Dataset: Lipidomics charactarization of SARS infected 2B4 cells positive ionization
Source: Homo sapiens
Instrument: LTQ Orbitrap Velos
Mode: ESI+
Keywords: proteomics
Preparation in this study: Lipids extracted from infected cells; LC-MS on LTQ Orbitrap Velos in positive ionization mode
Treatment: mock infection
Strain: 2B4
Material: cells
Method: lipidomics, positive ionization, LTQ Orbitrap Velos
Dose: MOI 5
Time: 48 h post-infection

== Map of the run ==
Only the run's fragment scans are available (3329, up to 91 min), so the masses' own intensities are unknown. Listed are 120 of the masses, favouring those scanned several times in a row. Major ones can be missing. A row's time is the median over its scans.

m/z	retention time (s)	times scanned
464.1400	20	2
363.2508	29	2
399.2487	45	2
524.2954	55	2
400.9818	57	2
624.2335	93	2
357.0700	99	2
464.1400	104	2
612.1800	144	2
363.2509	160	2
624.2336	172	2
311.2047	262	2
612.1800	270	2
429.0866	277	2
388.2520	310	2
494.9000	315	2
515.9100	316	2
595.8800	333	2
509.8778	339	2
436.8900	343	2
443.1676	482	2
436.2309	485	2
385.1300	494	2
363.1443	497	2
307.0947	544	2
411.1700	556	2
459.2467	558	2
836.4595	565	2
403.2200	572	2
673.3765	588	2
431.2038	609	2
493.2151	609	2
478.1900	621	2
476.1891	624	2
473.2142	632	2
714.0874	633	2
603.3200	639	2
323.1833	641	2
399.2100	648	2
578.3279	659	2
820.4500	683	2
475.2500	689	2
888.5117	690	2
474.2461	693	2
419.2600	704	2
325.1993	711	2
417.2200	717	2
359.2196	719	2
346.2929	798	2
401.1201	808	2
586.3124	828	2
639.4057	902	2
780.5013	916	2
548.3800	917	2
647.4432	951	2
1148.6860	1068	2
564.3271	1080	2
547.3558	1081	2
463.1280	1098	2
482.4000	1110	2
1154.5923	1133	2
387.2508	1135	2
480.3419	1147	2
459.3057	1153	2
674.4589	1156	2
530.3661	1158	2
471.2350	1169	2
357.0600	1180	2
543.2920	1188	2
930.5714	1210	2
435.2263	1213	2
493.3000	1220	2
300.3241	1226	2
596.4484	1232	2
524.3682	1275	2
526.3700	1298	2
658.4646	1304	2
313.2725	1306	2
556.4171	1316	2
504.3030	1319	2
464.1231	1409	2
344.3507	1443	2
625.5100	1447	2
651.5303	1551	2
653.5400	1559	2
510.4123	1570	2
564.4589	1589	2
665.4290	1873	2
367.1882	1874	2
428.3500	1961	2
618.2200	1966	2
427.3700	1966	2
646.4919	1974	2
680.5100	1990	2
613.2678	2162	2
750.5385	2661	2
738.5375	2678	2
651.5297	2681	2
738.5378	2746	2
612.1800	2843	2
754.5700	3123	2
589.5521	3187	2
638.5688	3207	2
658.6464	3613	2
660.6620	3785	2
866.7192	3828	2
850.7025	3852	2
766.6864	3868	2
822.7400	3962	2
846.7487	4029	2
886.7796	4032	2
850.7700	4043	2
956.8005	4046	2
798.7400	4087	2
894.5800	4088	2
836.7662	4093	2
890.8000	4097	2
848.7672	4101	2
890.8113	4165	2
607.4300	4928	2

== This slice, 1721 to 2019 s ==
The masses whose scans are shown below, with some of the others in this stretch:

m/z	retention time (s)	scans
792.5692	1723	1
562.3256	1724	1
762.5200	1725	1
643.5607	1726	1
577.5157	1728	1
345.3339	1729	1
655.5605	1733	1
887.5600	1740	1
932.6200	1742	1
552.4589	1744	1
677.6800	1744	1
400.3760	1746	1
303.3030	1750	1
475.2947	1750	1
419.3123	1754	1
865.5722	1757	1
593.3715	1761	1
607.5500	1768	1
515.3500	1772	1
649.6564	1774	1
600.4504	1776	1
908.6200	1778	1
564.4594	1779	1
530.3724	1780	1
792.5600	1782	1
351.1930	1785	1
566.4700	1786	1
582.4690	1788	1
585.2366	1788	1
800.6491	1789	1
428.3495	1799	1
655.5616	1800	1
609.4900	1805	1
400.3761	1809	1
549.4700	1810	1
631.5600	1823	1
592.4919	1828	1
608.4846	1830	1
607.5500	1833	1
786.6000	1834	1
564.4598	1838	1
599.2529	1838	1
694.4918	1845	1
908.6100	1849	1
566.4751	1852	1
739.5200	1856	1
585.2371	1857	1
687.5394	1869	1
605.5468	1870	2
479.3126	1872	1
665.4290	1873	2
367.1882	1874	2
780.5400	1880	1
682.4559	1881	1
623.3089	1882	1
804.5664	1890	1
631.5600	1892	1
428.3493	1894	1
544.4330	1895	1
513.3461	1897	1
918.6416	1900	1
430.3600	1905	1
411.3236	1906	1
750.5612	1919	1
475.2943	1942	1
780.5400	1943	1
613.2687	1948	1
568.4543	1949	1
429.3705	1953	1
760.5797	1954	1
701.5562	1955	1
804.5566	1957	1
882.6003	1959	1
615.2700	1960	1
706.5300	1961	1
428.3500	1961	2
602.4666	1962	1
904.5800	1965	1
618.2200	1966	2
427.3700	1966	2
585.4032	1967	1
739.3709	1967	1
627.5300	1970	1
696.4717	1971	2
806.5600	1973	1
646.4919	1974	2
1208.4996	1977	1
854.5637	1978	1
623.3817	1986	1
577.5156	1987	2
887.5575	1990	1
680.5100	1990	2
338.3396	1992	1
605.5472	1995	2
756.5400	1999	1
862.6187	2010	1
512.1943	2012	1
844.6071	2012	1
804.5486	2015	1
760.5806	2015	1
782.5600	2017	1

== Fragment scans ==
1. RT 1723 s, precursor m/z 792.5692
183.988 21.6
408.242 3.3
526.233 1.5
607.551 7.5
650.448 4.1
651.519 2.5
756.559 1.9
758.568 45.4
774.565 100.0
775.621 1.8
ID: Ion formula probably C42H83NO10P+. A better scan would help confirm this.

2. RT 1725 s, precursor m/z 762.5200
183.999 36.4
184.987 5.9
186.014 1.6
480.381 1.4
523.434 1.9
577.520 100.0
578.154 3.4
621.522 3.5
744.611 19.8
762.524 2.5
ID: [M+H]+ of PS 34:1, C40H76NO10P (rule-based lipid annotation).
Assigned peaks:
  762.524: C40H77NO10P+ (precursor)
  183.999: C3H7NO6P+

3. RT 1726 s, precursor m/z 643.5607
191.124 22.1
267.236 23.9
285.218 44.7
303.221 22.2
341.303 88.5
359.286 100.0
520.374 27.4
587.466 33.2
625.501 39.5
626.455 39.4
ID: Ion formula probably C42H75O4+. A better scan would help confirm this. Some main peaks are unassigned, so the spectrum may be mixed.

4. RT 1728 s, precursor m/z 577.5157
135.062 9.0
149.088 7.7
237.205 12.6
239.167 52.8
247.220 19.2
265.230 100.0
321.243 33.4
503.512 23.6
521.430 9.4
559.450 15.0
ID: Ion formula C37H69O4+; adduct and structure open. A better scan would help confirm this.

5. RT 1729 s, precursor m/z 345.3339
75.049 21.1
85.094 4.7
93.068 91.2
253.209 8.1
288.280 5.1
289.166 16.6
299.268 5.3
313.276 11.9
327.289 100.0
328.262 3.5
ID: Ion formula probably C21H45O3+. A better scan would help confirm this. Some main peaks are unassigned, so the spectrum may be mixed.

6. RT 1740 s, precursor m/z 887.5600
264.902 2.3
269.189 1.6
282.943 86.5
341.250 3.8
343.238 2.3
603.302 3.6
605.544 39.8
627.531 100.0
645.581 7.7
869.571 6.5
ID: Ion formula probably C47H84O13P+. This ion alone may not settle the call.

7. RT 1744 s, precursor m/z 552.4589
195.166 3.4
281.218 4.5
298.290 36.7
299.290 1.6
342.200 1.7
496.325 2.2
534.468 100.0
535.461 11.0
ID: Ion formula probably C33H62NO5+. A better scan would help confirm this.

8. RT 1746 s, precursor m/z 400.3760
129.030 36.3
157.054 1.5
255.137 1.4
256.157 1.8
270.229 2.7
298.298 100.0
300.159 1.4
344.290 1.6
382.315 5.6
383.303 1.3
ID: Ion formula probably C24H50NO3+. A better scan would help confirm this. Some main peaks are unassigned, so the spectrum may be mixed.

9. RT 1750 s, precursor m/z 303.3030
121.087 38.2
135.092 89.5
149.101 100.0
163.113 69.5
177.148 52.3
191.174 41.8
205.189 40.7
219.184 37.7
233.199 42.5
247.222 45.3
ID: Ion formula C22H39+; adduct and structure open. A better scan would help confirm this. Some main peaks are unassigned, so the spectrum may be mixed.

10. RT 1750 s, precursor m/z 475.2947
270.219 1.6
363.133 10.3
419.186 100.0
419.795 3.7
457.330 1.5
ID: Ion formula C28H44O4P+; adduct and structure open. A better scan would help confirm this. Some main peaks are unassigned, so the spectrum may be mixed.

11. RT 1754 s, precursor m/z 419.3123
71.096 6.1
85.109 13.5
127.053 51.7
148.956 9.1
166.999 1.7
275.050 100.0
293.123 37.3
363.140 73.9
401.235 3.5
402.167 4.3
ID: Ion formula C26H43O4+; adduct and structure open. A better scan would help confirm this. Some main peaks are unassigned, so the spectrum may be mixed.

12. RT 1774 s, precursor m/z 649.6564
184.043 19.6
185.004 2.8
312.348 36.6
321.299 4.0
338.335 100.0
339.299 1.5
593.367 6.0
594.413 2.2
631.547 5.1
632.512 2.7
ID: Ion formula probably C42H85N2O2+. A better scan would help confirm this. Some main peaks are unassigned, so the spectrum may be mixed.

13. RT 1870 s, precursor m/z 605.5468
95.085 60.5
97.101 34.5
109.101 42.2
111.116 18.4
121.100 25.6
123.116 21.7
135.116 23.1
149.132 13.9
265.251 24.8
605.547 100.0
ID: Ion C39H73O4+, likely [M+H-H2O]+ of C39H74O5; structure open. (p = 0.95). Class: Glycerolipids.
Assigned peaks:
  605.547: C39H73O4+ (precursor)
  265.251: C18H33O+
  149.132: C11H17+
  135.116: C10H15+
  123.116: C9H15+
  121.100: C9H13+
  111.116: C8H15+
  109.101: C8H13+
  97.101: C7H13+
  95.085: C7H11+

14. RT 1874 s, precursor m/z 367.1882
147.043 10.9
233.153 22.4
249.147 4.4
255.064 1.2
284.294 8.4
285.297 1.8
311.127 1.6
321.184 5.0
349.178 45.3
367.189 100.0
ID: Ion formula C23H27O4+; adduct and structure open. (p = 0.99).
Assigned peaks:
  367.189: C23H27O4+ (precursor)
  349.178: C23H25O3+ (H2O lost)
  321.184: C22H25O2+ (CH2O2 lost)
  249.147: C15H21O3+
  233.153: C15H21O2+
  147.043: C9H7O2+

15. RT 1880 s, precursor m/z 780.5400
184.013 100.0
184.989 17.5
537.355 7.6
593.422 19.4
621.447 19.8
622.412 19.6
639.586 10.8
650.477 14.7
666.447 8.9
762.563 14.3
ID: Ion formula probably C44H77NO8P+. What was isolated is the M+2 isotope of that ion.

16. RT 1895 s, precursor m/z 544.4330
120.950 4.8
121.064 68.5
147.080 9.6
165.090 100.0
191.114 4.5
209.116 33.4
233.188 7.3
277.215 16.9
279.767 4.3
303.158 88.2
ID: Ion formula C34H58NO4+; adduct and structure open. (p = 0.98).
Assigned peaks:
  303.158: C18H23O4+
  277.215: C18H29O2+
  233.188: C16H25O+
  209.116: C12H17O3+
  165.090: C10H13O2+
  147.080: C10H11O+
  121.064: C8H9O+

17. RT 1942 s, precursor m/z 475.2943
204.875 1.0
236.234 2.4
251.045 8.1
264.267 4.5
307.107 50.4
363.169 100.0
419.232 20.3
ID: Ion C28H44O4P+, likely [M+H]+ of C28H43O4P; structure open. (p = 0.99). Class: Organic phosphoric acids and derivatives.
Assigned peaks:
  419.232: C24H36O4P+ (C4H8 lost)
  363.169: C20H28O4P+
  307.107: C16H20O4P+
  251.045: C12H12O4P+
Ranked candidates for C28H43O4P [M+H]+:
  0.36 bis(2,4-ditert-butylphenyl) hydrogen phosphate, CC(C)(C)c1ccc(OP(=O)(O)Oc2ccc(C(C)(C)C)cc2C(C)(C)C)c(C(C)(C)C)c1
  0.64 none of these

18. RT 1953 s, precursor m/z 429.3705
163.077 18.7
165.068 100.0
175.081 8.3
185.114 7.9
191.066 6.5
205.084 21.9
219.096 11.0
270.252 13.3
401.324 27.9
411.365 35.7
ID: Ion formula probably C29H49O2+. Some main peaks are unassigned, so the spectrum may be mixed.

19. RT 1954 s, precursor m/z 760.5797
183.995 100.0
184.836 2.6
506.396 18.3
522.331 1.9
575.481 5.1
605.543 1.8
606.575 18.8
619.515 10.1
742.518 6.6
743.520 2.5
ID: Ion formula probably C42H83NO8P+. A better scan would help confirm this.

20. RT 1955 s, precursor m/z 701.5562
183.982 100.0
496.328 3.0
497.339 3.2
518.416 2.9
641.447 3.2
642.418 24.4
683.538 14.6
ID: Ion formula probably C39H78N2O6P+. A better scan would help confirm this. Some main peaks are unassigned, so the spectrum may be mixed.

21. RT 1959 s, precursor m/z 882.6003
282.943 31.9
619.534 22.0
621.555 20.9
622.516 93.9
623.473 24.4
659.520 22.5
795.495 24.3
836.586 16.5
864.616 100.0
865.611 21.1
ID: Ion formula probably C45H89NO13P+. This ion alone may not settle the call. (p = 0.83).
Assigned peaks:
  795.495: C40H76O13P+ (C5H13N lost)
  623.473: C36H65NO7+•
  622.516: C34H73NO6P+

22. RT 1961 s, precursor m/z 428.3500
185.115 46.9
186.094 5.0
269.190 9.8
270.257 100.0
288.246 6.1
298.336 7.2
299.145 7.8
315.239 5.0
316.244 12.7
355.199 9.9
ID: Ion formula probably C28H46NO2+. A better scan would help confirm this.

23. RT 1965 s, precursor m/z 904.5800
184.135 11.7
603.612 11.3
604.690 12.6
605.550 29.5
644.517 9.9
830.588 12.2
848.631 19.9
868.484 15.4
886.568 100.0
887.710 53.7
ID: Ion formula probably C45H88NNaO13P+. This ion alone may not settle the call.

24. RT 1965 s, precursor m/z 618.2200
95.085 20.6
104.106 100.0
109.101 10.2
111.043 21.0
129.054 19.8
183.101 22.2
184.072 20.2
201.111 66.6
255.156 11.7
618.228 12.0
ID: Precursor ion composition C23H40NO18+; no structure assigned.
Assigned peaks:
  618.228: C23H40NO18+ (precursor)
  201.111: C10H17O4+
  183.101: C10H15O3+
  129.054: C6H9O3+
  111.043: C6H7O2+
  109.101: C8H13+
  104.106: C5H14NO+
  95.085: C7H11+

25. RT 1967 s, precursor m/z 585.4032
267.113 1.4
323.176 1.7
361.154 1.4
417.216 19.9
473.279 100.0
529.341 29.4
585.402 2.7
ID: Ion formula probably C36H58O4P+. (p = 0.60). Class: Benzene and substituted derivatives.
Assigned peaks:
  585.402: C36H58O4P+ (precursor)
  529.341: C32H50O4P+ (C4H8 lost)
  473.279: C28H42O4P+
  417.216: C24H34O4P+

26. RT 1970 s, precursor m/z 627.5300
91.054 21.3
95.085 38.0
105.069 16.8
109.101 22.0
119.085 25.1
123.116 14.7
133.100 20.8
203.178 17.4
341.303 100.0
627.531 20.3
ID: Ion C41H71O4+, likely [M+H-H2O]+ of C41H72O5; structure open. (p = 0.95). Class: Glycerolipids.
Assigned peaks:
  627.531: C41H71O4+ (precursor)
  341.303: C21H41O3+
  203.178: C15H23+
  133.100: C10H13+
  123.116: C9H15+
  119.085: C9H11+
  109.101: C8H13+
  105.069: C8H9+
  95.085: C7H11+
  91.054: C7H7+

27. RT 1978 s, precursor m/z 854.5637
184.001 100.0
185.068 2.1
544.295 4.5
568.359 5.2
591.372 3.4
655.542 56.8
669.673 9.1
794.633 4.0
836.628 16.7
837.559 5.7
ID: A weak lead: PC 42:10, C50H80NO8P, [M+H]+. A better scan would help confirm this. (p = 0.68)

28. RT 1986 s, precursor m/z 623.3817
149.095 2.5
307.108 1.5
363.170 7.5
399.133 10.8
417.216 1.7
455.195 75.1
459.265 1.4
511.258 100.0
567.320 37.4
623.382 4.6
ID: Neutral losses: C4H8 to 567.320. Tentative formulas, best first: C38H56O5P+ 0.36.

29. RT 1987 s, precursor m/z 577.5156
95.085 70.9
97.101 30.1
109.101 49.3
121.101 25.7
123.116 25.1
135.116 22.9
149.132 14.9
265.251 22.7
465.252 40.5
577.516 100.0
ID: Ion C37H69O4+, likely [M+H-H2O]+ of C37H70O5; structure open. (p = 0.94). Class: Glycerolipids.
Assigned peaks:
  577.516: C37H69O4+ (precursor)
  265.251: C18H33O+
  149.132: C11H17+
  135.116: C10H15+
  123.116: C9H15+
  121.101: C9H13+
  109.101: C8H13+
  97.101: C7H13+
  95.085: C7H11+

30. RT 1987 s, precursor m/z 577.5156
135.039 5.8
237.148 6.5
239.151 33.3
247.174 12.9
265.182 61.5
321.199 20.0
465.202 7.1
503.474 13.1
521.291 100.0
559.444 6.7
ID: Ion formula C37H69O4+; adduct and structure open. A better scan would help confirm this. Some main peaks are unassigned, so the spectrum may be mixed.

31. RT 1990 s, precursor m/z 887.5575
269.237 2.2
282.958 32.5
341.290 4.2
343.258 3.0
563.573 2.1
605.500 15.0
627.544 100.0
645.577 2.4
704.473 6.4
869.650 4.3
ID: A weak lead: PI 38:4, C47H83O13P, [M+H]+. A better scan would help confirm this. (p = 0.58).
Assigned peaks:
  605.500: C38H70O3P+

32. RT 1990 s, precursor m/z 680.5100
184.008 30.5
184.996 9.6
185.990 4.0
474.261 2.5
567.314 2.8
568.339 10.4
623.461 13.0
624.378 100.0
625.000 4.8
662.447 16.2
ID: Ion formula probably C36H73NO8P+. What was isolated is the M+2 isotope of that ion.

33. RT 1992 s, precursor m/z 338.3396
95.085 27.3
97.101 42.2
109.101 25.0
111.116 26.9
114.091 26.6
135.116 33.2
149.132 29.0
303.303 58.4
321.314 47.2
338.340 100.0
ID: Ion C22H44NO+, likely [M+H]+ of C22H43NO; structure open. (p = 0.97). Class: Fatty Acyls.
Assigned peaks:
  338.340: C22H44NO+ (precursor)
  321.314: C22H41O+ (NH3 lost)
  303.303: C22H39+ (H2O + NH3 lost)
  149.132: C11H17+
  135.116: C10H15+
  114.091: C6H12NO+
  111.116: C8H15+
  109.101: C8H13+
  97.101: C7H13+
  95.085: C7H11+

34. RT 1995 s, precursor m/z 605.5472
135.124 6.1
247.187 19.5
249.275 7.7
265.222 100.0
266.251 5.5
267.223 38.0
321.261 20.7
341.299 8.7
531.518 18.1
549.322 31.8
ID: Ion formula C39H73O4+; adduct and structure open. A better scan would help confirm this.

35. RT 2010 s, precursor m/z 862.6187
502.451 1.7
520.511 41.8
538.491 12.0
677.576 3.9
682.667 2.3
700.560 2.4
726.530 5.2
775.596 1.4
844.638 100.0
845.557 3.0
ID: Ion formula probably C46H88NO13+. A better scan would help confirm this. Some main peaks are unassigned, so the spectrum may be mixed.

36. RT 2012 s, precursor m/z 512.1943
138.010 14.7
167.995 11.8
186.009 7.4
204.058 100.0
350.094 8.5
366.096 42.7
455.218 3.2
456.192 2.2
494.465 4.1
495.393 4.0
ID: Ion formula C20H34NO14+; adduct and structure open. A better scan would help confirm this.

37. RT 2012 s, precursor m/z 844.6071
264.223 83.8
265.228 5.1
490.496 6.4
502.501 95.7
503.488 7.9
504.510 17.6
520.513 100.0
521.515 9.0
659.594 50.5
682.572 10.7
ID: Ion formula C46H86NO12+; adduct and structure open. A better scan would help confirm this.

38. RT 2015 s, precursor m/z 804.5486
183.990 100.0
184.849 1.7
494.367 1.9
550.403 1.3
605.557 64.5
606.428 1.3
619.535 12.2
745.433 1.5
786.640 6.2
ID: Ion formula probably C46H79NO8P+. A better scan would help confirm this. Some main peaks are unassigned, so the spectrum may be mixed.

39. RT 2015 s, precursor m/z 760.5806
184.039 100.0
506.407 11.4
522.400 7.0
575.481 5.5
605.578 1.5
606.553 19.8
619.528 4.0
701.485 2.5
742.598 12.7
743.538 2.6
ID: Ion formula probably C42H83NO8P+. (p = 0.86). Class: Glycerophospholipids.
Assigned peaks:
  619.528: C39H71O5+
  606.553: C35H77NO4P+
  184.039: C11H6NO2+

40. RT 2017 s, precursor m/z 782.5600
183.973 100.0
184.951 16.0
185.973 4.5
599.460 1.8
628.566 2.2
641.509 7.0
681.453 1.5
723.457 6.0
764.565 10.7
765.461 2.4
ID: Ion formula probably C42H82NNaO8P+. This ion alone may not settle the call. (p = 0.75)

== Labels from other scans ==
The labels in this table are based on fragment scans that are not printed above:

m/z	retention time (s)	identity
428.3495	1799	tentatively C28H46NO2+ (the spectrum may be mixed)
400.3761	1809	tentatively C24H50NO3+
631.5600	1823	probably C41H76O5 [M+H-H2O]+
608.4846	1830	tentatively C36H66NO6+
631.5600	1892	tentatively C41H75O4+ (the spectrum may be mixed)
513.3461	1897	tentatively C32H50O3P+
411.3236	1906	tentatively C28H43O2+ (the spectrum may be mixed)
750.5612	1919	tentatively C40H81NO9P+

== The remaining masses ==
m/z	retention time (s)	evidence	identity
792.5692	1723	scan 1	tentatively C42H83NO10P+
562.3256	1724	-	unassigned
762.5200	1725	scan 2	PS 34:1, C40H76NO10P [M+H]+
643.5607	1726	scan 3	tentatively C42H75O4+ (the spectrum may be mixed)
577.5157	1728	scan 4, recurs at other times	probably C37H69O4+ (perhaps background, or a peak's tail)
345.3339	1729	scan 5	tentatively C21H45O3+ (the spectrum may be mixed)
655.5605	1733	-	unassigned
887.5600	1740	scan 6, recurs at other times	tentatively C47H84O13P+ (perhaps background, or a peak's tail)
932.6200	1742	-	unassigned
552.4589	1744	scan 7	tentatively C33H62NO5+
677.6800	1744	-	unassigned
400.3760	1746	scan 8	tentatively C24H50NO3+ (the spectrum may be mixed)
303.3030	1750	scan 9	probably C22H39+ (the spectrum may be mixed)
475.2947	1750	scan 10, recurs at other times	probably C28H44O4P+ (the spectrum may be mixed) (perhaps background, or a peak's tail)
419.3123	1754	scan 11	probably C26H43O4+ (the spectrum may be mixed)
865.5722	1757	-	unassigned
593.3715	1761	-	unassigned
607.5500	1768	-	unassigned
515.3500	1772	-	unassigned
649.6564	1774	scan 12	tentatively C42H85N2O2+ (the spectrum may be mixed)
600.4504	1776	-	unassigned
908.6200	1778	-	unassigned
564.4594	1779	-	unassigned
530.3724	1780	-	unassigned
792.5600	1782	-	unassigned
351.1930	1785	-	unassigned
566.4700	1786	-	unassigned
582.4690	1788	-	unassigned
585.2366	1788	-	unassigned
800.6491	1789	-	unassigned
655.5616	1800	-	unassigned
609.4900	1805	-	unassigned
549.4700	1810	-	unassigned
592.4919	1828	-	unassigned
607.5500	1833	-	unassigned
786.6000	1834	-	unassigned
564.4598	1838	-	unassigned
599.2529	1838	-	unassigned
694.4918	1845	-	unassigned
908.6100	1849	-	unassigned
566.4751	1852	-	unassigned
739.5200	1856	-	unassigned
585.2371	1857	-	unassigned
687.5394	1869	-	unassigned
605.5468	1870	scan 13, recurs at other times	probably C39H74O5 [M+H-H2O]+ (perhaps background, or a peak's tail)
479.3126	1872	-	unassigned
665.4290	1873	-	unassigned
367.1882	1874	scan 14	C23H27O4+
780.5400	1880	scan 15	perhaps an isotope peak of C44H77NO8P+
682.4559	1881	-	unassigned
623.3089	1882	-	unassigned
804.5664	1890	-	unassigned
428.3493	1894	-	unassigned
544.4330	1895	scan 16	C34H58NO4+
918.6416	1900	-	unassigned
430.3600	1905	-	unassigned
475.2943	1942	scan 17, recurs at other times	probably C28H43O4P [M+H]+ (perhaps background, or a peak's tail)
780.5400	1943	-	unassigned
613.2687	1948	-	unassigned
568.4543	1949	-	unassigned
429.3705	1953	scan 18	tentatively C29H49O2+ (the spectrum may be mixed)
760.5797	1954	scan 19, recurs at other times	tentatively C42H83NO8P+ (perhaps background, or a peak's tail)
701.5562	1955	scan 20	tentatively C39H78N2O6P+ (the spectrum may be mixed)
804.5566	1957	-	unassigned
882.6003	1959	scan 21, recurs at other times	tentatively C45H89NO13P+ (perhaps background, or a peak's tail)
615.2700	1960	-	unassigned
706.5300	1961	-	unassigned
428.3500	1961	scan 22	tentatively C28H46NO2+
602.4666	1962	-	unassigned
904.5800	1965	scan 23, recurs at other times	tentatively C45H88NNaO13P+ (perhaps background, or a peak's tail)
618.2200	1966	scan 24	C23H40NO18+
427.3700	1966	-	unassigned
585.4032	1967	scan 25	tentatively C36H58O4P+
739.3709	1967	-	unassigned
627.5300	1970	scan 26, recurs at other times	probably C41H72O5 [M+H-H2O]+ (perhaps background, or a peak's tail)
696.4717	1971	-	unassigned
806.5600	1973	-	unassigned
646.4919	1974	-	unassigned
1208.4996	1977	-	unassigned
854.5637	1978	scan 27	tentatively PC 42:10, C50H80NO8P [M+H]+
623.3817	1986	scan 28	unassigned
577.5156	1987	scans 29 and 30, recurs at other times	probably C37H70O5 [M+H-H2O]+ (perhaps background, or a peak's tail)
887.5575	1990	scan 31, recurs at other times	tentatively PI 38:4, C47H83O13P [M+H]+ (perhaps background, or a peak's tail)
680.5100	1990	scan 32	perhaps an isotope peak of C36H73NO8P+
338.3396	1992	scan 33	probably C22H43NO [M+H]+
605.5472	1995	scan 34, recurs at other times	probably C39H73O4+ (perhaps background, or a peak's tail)
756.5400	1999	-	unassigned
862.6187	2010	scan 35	tentatively C46H88NO13+ (the spectrum may be mixed)
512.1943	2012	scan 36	probably C20H34NO14+
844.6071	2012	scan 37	probably C46H86NO12+
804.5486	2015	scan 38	tentatively C46H79NO8P+ (the spectrum may be mixed)
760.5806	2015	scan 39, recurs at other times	tentatively C42H83NO8P+ (perhaps background, or a peak's tail)
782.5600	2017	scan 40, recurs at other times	tentatively C42H82NNaO8P+ (perhaps background, or a peak's tail)